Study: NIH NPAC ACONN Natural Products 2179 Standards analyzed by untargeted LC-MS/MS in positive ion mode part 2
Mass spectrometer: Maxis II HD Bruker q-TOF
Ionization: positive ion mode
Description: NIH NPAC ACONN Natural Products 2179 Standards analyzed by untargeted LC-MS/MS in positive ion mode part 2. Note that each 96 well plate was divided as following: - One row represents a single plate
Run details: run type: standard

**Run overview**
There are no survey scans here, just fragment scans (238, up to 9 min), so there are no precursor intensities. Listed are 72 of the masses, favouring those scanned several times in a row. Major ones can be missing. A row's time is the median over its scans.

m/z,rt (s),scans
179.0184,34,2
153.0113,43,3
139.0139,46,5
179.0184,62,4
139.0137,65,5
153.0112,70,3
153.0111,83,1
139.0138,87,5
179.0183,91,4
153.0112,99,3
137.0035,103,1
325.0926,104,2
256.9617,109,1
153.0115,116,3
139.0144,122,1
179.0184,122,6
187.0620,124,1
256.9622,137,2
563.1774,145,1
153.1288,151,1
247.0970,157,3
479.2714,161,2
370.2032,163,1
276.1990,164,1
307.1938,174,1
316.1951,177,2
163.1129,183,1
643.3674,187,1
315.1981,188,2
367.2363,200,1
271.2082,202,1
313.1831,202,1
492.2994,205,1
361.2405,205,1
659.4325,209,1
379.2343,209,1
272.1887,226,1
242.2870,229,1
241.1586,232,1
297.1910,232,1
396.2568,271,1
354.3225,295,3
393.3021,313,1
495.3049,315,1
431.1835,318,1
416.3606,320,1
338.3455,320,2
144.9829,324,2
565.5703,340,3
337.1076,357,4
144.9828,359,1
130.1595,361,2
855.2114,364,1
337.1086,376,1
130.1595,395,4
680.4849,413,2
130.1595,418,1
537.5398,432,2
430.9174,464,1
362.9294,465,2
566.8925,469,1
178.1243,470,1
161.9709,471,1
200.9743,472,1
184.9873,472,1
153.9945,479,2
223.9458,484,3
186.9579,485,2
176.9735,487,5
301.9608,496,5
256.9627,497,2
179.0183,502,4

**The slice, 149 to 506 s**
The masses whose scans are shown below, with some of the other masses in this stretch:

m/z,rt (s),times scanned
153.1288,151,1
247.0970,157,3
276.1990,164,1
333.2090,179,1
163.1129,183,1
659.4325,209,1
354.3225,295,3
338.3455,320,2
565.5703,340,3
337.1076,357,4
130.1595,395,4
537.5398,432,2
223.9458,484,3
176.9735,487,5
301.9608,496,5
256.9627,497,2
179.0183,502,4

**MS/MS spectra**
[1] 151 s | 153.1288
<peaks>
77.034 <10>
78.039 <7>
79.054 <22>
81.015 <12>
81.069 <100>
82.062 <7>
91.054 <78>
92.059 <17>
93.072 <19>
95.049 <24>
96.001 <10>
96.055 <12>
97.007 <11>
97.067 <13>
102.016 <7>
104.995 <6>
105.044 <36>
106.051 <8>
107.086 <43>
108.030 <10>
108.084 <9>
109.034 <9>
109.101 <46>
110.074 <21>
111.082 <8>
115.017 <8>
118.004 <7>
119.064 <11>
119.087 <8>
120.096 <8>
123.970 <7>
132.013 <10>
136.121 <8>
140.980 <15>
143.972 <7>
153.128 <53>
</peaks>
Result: Ion formula C10H17O+; adduct and structure open.
Candidates for C10H16O [M+H]+, with the chance of each:
- Perillyl alcohol, C=C(C)C1CC=C(CO)CC1 (0.23)
- Pulegone, CC(C)=C1CCC(C)CC1=O (0.10)
- not listed (0.67)

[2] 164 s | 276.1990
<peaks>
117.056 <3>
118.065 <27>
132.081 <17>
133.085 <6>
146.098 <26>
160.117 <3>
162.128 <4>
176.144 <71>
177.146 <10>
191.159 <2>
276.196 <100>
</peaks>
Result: Ion formula C17H26NO2+; adduct and structure open.

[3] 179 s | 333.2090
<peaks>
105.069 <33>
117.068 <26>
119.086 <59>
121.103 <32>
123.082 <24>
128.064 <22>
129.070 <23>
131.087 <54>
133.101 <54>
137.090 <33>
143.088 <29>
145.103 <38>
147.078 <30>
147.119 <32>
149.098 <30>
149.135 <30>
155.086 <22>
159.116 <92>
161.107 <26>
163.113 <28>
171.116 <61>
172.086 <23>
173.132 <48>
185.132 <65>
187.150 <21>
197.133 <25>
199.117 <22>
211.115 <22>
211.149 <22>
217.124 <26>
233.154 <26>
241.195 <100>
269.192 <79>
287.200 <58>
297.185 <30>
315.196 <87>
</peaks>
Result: Ion formula C20H29O4+; adduct and structure open.

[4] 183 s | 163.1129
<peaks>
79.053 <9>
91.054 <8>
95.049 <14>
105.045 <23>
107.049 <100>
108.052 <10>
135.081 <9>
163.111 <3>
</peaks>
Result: Ion formula C11H15O+; adduct and structure open.

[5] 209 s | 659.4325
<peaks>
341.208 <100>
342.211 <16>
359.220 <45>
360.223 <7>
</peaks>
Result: Ion formula C40H60NaO6+; adduct and structure open.

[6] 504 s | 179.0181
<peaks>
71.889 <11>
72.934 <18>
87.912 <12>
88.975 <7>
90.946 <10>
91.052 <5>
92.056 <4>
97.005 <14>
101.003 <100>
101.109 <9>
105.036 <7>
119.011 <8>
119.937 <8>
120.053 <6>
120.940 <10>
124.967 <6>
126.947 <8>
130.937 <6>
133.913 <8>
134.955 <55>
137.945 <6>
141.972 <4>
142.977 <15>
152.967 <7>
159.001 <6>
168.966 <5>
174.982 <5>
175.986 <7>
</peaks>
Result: Ion formula C4H12NaO2S2+; adduct and structure open. This ion alone may not settle the call.

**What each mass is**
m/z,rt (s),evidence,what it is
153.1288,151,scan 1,C10H17O+
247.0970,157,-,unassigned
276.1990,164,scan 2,C17H26NO2+
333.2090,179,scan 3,C20H29O4+
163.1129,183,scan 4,C11H15O+
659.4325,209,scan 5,C40H60NaO6+
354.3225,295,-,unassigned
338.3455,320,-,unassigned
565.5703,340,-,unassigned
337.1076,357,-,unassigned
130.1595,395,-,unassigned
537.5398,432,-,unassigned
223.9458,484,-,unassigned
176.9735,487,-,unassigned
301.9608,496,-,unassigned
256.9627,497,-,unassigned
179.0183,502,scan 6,probably C4H12NaO2S2+